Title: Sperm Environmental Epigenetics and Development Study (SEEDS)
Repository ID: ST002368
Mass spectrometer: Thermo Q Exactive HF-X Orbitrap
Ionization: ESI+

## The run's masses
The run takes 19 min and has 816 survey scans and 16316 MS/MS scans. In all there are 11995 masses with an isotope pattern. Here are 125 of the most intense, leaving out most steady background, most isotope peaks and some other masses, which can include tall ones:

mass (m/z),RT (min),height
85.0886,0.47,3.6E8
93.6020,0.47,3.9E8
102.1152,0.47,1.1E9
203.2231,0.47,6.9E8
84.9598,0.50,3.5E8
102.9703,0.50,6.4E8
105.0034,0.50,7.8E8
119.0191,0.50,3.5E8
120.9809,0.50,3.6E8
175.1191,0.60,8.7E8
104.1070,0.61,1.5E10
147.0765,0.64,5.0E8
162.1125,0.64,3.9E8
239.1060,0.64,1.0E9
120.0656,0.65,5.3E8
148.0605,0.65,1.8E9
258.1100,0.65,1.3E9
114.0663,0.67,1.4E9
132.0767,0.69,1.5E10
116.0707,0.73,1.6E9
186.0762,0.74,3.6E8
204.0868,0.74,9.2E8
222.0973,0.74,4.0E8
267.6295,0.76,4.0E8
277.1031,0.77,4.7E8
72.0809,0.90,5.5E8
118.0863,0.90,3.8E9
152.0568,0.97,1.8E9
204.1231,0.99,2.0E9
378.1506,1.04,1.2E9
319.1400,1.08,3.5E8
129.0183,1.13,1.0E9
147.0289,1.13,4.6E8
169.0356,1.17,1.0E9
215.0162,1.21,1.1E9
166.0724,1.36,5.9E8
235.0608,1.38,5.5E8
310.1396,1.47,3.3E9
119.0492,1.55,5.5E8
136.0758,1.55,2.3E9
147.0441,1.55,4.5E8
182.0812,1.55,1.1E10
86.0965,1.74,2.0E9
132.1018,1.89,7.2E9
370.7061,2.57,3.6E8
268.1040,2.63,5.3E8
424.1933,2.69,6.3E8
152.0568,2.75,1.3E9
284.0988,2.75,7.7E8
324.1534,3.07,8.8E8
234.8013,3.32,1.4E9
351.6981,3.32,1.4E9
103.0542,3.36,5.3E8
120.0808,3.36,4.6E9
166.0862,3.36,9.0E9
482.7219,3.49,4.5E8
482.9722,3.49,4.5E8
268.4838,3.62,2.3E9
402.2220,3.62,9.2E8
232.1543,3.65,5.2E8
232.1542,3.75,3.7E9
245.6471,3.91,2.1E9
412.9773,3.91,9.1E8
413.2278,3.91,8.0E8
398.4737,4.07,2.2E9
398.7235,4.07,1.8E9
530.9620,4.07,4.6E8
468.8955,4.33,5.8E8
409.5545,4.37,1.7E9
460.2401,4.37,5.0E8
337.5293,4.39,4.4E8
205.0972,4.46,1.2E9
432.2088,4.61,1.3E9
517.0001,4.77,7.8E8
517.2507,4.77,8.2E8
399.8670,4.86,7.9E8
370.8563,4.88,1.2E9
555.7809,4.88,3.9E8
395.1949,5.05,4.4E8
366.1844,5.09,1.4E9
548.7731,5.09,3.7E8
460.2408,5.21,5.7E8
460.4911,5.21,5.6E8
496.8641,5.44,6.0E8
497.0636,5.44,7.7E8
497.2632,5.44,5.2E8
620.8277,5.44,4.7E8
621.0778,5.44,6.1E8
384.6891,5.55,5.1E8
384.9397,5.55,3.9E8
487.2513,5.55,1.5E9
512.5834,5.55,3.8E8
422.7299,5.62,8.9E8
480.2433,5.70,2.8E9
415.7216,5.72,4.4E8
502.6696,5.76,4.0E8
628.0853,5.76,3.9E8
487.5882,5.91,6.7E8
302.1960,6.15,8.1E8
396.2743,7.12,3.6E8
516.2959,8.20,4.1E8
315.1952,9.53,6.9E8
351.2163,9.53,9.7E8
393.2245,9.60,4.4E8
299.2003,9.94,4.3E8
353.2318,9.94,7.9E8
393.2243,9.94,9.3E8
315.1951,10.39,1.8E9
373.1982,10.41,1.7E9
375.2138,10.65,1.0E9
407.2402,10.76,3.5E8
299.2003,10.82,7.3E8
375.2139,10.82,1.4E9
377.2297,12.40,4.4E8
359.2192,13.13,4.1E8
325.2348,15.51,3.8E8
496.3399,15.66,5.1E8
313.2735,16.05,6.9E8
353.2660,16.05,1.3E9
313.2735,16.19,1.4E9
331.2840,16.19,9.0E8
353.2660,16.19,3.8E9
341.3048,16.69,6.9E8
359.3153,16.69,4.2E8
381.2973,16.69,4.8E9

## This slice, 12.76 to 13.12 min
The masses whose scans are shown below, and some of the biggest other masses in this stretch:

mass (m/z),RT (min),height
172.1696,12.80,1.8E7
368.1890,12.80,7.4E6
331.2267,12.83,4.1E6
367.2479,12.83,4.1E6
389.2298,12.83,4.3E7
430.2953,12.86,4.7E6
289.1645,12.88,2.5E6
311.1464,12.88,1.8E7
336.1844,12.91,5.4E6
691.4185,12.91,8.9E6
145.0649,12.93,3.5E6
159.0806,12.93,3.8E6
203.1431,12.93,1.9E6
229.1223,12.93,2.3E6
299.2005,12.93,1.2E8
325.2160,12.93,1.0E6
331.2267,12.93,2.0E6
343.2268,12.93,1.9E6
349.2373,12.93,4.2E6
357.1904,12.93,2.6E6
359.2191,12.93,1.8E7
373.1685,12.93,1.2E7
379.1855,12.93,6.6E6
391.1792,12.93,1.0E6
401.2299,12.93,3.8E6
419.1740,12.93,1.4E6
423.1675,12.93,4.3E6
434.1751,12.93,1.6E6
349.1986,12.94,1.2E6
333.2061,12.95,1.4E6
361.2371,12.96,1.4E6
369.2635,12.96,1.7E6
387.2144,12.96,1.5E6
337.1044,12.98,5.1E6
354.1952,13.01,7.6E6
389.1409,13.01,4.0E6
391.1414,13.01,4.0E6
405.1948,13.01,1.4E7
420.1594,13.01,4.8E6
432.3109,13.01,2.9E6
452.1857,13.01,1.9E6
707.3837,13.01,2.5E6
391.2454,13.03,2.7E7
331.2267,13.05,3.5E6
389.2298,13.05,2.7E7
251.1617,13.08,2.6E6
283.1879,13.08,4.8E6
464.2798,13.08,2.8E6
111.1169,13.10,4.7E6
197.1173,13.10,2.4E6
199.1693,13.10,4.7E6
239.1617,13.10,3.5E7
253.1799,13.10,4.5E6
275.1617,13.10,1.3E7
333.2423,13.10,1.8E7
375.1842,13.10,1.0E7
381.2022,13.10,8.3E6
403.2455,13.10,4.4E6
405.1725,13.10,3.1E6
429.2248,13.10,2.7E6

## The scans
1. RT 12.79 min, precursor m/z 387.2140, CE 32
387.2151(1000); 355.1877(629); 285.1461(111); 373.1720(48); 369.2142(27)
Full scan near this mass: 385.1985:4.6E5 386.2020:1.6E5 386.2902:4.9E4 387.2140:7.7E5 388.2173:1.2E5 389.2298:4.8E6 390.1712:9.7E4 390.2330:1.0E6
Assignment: Ion formula C21H32NaO5+; adduct and structure open. This scan alone may not settle the call.
Fragment ions:
387.2151 C21H32NaO5+ (precursor)
355.1877 C20H28NaO4+ (loss of CH4O)
285.1461 C16H22NaO3+

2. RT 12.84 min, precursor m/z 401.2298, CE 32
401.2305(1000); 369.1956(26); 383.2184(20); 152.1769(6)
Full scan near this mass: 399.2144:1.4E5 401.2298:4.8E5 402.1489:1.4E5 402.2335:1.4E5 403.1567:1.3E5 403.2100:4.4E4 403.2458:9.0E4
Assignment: Ion formula probably C22H34NaO5+.

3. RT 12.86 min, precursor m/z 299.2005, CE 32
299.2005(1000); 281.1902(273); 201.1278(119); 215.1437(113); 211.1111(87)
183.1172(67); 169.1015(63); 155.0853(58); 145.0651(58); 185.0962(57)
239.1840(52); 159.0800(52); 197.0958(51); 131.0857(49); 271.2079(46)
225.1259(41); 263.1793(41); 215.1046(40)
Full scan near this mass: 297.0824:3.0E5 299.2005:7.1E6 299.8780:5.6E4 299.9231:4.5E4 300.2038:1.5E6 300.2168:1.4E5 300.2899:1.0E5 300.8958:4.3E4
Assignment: Ion formula C20H27O2+; adduct and structure open. May be an in-source fragment.
Fragment ions:
299.2005 C20H27O2+ (precursor)
281.1902 C20H25O+ (loss of H2O)
263.1793 C20H23+ (loss of 2 H2O)
215.1437 C15H19O+ (loss of C5H8O)
211.1111 C15H15O+ (loss of C5H12O)
201.1278 C14H17O+ (loss of C6H10O)
197.0958 C14H13O+
185.0962 C13H13O+
183.1172 C14H15+
169.1015 C13H13+
159.0800 C11H11O+
155.0853 C12H11+
145.0651 C10H9O+
131.0857 C10H11+

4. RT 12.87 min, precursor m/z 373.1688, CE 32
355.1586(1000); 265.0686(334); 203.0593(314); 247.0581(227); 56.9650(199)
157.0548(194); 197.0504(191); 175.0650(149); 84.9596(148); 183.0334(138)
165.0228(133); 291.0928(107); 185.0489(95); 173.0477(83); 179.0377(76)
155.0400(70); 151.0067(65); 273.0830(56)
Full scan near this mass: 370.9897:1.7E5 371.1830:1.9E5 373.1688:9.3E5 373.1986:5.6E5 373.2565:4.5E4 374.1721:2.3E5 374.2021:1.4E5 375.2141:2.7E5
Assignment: Tentative formulas, best first: C19H25N4O2S+ 0.14. Losses from the precursor: H2O to 355.1586.

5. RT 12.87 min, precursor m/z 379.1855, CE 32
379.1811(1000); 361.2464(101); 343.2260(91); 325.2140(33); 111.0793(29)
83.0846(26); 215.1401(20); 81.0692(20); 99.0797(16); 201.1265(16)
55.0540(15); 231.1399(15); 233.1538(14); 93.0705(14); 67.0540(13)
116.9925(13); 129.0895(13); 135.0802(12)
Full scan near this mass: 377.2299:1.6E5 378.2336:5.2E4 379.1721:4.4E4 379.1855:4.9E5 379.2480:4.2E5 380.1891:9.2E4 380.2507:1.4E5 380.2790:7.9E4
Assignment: Low-mass fragments fit 135.0802 C9H11O+, 93.0705 C7H9+, 67.0540 C5H7+, 55.0540 C4H7+.

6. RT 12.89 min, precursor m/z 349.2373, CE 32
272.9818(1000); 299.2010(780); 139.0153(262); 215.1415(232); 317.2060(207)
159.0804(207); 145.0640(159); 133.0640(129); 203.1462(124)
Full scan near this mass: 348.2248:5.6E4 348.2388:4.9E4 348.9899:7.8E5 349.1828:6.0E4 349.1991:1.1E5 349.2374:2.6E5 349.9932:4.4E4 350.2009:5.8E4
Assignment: Ion formula C21H33O4+; adduct and structure open. This scan alone may not settle the call. The spectrum may be mixed.

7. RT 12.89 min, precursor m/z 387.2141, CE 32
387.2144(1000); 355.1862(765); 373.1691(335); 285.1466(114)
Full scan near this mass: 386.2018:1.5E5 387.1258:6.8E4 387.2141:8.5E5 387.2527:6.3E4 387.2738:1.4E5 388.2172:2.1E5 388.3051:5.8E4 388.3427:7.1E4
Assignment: Ion formula probably C21H32NaO5+. This scan alone may not settle the call.

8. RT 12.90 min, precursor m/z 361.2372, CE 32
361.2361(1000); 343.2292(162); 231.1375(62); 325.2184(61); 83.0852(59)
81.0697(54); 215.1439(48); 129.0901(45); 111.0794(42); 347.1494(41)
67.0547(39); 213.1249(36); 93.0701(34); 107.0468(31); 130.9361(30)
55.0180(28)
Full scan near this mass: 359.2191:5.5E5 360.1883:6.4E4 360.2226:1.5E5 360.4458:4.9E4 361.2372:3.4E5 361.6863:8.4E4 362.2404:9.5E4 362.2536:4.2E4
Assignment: Ion formula C22H33O4+; adduct and structure open.

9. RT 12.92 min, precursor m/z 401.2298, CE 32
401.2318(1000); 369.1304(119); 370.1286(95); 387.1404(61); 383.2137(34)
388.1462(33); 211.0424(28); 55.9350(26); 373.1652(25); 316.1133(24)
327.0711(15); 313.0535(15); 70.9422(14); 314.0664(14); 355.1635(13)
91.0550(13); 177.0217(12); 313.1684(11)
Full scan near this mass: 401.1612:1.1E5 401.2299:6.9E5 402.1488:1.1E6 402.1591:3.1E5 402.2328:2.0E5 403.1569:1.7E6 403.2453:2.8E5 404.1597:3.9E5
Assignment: Ion formula probably C22H34NaO5+. This scan alone may not settle the call.

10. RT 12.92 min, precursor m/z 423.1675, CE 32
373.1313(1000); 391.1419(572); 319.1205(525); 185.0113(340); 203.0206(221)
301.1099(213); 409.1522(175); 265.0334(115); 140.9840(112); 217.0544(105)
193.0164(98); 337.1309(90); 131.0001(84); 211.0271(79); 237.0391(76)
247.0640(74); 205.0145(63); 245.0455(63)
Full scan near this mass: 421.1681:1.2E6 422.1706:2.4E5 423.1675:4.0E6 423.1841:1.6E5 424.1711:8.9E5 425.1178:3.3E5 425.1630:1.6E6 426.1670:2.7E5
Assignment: Likely metal adduct ion.

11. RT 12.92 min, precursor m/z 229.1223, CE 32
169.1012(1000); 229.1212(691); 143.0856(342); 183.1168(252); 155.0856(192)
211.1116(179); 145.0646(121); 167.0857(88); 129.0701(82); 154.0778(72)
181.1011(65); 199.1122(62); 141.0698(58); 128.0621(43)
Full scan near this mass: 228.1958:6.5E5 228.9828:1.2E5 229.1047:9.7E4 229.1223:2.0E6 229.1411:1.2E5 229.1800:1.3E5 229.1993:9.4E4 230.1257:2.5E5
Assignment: Ion formula C15H17O2+; adduct and structure open.
Fragment ions:
229.1212 C15H17O2+ (precursor)
211.1116 C15H15O+ (loss of H2O)
199.1122 C14H15O+ (loss of CH2O)
183.1168 C14H15+ (loss of CH2O2)
181.1011 C14H13+ (loss of CH4O2)
169.1012 C13H13+ (loss of C2H4O2)
167.0857 C13H11+ (loss of C2H6O2)
155.0856 C12H11+ (loss of C3H6O2)
145.0646 C10H9O+ (loss of C5H8O)
143.0856 C11H11+ (loss of C4H6O2)
141.0698 C11H9+ (loss of C4H8O2)
129.0701 C10H9+

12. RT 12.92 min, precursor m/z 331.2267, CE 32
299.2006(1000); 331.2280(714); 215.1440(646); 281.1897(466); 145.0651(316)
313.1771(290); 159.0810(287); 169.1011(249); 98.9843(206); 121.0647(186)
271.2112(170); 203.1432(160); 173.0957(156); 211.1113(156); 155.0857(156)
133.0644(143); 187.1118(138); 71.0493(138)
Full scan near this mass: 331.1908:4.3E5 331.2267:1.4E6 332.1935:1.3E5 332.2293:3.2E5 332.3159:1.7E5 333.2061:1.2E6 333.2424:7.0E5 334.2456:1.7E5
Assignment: Ion formula C21H31O3+; adduct and structure open.
Fragment ions:
331.2280 C21H31O3+ (precursor)
299.2006 C20H27O2+ (loss of CH4O)
281.1897 C20H25O+
215.1440 C15H19O+
203.1432 C14H19O+
187.1118 C13H15O+
173.0957 C12H13O+
169.1011 C13H13+
159.0810 C11H11O+
155.0857 C12H11+
145.0651 C10H9O+
133.0644 C9H9O+
121.0647 C8H9O+
71.0493 C4H7O+

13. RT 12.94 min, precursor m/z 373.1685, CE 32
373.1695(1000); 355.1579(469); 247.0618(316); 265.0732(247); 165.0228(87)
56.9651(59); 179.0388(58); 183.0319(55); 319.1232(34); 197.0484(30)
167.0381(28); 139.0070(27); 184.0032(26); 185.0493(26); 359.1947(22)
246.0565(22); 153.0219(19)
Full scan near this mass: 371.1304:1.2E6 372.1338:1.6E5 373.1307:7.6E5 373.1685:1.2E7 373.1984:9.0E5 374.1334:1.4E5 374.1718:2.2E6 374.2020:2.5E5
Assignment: Reads as calcium adduct ion (CaC17H32NO3Cl+).

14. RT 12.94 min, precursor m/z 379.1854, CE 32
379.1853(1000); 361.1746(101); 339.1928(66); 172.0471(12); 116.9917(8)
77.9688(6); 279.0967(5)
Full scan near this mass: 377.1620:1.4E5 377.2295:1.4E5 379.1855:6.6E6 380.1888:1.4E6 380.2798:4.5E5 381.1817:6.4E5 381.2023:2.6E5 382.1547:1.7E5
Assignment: Tentative formulas, best first: C15H33NaO7P+ 0.48. Losses from the precursor: H2O to 361.1746.

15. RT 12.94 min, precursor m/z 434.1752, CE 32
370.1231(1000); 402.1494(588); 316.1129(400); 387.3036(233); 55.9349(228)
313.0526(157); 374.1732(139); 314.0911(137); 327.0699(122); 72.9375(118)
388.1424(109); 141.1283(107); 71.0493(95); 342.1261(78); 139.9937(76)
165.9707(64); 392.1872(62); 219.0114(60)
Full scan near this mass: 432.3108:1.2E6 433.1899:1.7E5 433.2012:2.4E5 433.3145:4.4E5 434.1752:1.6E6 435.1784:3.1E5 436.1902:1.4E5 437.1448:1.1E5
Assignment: Reads as iron adduct ion (FeC17H35N4O3Cl+).

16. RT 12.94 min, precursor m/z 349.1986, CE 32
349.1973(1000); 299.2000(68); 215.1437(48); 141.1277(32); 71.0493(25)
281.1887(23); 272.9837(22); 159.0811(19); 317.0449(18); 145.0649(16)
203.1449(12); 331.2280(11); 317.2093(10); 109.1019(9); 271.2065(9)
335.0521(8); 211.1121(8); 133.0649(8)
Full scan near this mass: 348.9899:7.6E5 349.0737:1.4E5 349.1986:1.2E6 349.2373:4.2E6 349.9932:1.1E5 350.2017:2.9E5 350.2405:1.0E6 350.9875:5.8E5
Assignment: Low-mass fragments fit 141.1277 C9H17O+, 71.0493 C4H7O+. The spectrum may be mixed.

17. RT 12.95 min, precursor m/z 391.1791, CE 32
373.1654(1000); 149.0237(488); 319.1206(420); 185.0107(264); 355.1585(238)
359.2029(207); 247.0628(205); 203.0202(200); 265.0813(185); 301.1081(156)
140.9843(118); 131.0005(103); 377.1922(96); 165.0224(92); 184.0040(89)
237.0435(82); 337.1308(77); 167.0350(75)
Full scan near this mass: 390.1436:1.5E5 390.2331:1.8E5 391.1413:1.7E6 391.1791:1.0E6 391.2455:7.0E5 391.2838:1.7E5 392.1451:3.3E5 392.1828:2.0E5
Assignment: Reads as calcium adduct ion (CaC17H34NO4Cl+). The spectrum may be mixed.

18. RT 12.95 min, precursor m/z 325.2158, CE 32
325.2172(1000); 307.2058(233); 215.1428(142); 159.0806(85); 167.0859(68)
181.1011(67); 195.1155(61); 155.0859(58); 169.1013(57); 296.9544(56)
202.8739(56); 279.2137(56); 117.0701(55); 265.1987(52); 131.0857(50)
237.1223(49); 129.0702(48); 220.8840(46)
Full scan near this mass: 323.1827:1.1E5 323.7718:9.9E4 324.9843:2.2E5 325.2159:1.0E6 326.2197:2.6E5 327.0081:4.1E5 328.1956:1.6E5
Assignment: Ion formula C22H29O2+; adduct and structure open.
Fragment ions:
325.2172 C22H29O2+ (precursor)
307.2058 C22H27O+ (loss of H2O)
215.1428 C15H19O+
181.1011 C14H13+
169.1013 C13H13+
167.0859 C13H11+
159.0806 C11H11O+
155.0859 C12H11+
131.0857 C10H11+
129.0702 C10H9+
117.0701 C9H9+

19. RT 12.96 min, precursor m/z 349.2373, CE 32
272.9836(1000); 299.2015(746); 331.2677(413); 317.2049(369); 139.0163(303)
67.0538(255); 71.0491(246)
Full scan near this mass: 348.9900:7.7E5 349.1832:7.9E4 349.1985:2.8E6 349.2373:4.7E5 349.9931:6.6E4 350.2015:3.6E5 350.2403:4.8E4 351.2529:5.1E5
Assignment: Ion formula C21H33O4+; adduct and structure open. This scan alone may not settle the call. The spectrum may be mixed.

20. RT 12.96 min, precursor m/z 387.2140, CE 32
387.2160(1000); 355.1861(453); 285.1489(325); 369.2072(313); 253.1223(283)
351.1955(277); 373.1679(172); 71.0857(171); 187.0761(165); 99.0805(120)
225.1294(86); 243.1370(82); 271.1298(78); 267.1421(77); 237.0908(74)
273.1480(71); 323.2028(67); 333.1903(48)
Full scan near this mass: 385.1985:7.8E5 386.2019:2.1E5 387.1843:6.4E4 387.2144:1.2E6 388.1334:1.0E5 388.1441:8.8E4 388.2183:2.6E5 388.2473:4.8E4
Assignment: Ion formula probably C21H32NaO5+.

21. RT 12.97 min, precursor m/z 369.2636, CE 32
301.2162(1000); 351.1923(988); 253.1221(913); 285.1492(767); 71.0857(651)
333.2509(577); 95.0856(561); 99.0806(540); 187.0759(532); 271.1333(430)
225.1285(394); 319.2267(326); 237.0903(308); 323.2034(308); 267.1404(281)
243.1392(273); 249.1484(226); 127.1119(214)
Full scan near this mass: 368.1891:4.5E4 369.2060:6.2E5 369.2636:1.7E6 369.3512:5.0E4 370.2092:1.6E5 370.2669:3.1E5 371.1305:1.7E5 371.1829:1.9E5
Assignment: Ion formula probably C21H37O5+. This scan alone may not settle the call.

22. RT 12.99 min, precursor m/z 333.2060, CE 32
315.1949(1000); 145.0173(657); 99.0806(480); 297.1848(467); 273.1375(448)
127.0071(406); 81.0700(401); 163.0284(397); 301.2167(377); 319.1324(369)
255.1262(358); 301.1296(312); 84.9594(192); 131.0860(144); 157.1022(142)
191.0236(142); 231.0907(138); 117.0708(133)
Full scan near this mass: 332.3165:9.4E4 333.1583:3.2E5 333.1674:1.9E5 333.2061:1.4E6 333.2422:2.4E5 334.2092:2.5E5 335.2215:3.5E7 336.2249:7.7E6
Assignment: Ion formula C20H29O4+; adduct and structure open.

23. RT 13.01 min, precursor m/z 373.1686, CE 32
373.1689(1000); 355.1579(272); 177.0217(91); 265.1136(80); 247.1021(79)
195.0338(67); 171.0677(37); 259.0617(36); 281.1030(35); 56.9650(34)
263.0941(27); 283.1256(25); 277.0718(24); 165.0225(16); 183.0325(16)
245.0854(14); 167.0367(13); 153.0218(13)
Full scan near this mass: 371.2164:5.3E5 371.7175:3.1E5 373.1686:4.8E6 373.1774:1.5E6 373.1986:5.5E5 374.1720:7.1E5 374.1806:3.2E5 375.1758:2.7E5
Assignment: Reads as calcium adduct ion (CaC17H32NO3Cl+).

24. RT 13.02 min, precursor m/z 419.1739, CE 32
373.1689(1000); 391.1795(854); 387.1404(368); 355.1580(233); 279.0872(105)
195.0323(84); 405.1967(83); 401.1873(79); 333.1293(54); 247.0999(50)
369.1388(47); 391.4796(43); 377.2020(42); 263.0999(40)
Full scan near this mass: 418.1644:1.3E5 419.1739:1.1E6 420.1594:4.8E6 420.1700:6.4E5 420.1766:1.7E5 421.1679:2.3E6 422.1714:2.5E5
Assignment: Losses from the precursor: CO to 391.1795, CH2O2 to 373.1689, CH2O2 + H2O to 355.1580.

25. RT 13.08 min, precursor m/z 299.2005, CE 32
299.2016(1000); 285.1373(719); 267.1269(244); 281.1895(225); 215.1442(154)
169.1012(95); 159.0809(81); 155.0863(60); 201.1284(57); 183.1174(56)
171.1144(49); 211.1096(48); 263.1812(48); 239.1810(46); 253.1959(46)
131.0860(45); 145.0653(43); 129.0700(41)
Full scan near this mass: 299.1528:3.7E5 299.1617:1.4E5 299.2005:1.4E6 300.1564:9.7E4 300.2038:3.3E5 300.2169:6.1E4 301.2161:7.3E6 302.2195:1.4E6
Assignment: Ion formula probably C20H27O2+.

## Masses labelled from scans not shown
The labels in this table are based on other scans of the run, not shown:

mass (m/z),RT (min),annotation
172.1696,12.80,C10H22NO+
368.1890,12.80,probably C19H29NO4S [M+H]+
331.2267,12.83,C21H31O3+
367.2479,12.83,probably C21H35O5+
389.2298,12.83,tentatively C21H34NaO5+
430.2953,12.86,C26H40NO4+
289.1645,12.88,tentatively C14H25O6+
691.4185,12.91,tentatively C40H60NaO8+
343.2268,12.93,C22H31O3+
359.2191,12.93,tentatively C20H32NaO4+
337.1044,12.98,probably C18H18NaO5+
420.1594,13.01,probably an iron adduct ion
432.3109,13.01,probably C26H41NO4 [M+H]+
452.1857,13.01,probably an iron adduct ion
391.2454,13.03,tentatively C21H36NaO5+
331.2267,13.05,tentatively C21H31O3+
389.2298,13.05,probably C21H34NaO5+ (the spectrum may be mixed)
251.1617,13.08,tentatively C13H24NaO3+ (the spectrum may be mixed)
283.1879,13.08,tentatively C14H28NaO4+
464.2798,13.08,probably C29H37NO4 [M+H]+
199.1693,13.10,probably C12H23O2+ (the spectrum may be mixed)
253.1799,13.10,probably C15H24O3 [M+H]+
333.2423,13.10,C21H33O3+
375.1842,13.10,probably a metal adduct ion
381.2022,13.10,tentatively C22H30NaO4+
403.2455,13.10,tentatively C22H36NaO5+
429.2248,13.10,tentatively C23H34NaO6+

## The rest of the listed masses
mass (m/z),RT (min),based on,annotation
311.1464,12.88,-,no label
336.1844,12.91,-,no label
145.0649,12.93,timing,probably an in-source fragment of the molecule that gives 229.1223 (C15H17O2+)
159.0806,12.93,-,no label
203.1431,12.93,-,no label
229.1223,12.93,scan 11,C15H17O2+
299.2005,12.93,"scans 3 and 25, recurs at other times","C20H27O2+ (perhaps background, or a peak's tail)"
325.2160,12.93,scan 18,C22H29O2+
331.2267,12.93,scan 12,C21H31O3+
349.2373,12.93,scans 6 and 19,probably C21H33O4+ (the spectrum may be mixed)
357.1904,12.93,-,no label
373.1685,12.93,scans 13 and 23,probably a calcium adduct ion
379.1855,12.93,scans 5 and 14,no label
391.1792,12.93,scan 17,probably a calcium adduct ion
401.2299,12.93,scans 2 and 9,tentatively C22H34NaO5+
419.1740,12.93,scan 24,no label
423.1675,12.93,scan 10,probably a metal adduct ion
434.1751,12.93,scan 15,probably an iron adduct ion
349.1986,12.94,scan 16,no label
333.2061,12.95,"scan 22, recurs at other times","probably C20H29O4+ (perhaps background, or a peak's tail)"
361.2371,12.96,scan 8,probably C22H33O4+
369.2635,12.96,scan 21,tentatively C21H37O5+
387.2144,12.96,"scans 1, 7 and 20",probably C21H32NaO5+
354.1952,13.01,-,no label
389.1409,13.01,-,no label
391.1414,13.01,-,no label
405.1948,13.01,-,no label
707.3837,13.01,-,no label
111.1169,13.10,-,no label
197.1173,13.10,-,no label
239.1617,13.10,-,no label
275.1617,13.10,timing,probably [M+Na]+ of the molecule that gives 253.1799 (C15H24O3)
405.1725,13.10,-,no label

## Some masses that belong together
- At 13.10 min, 2 masses probably come from one molecule, C15H24O3: 253.1799 [M+H]+ and 275.1617 [M+Na]+.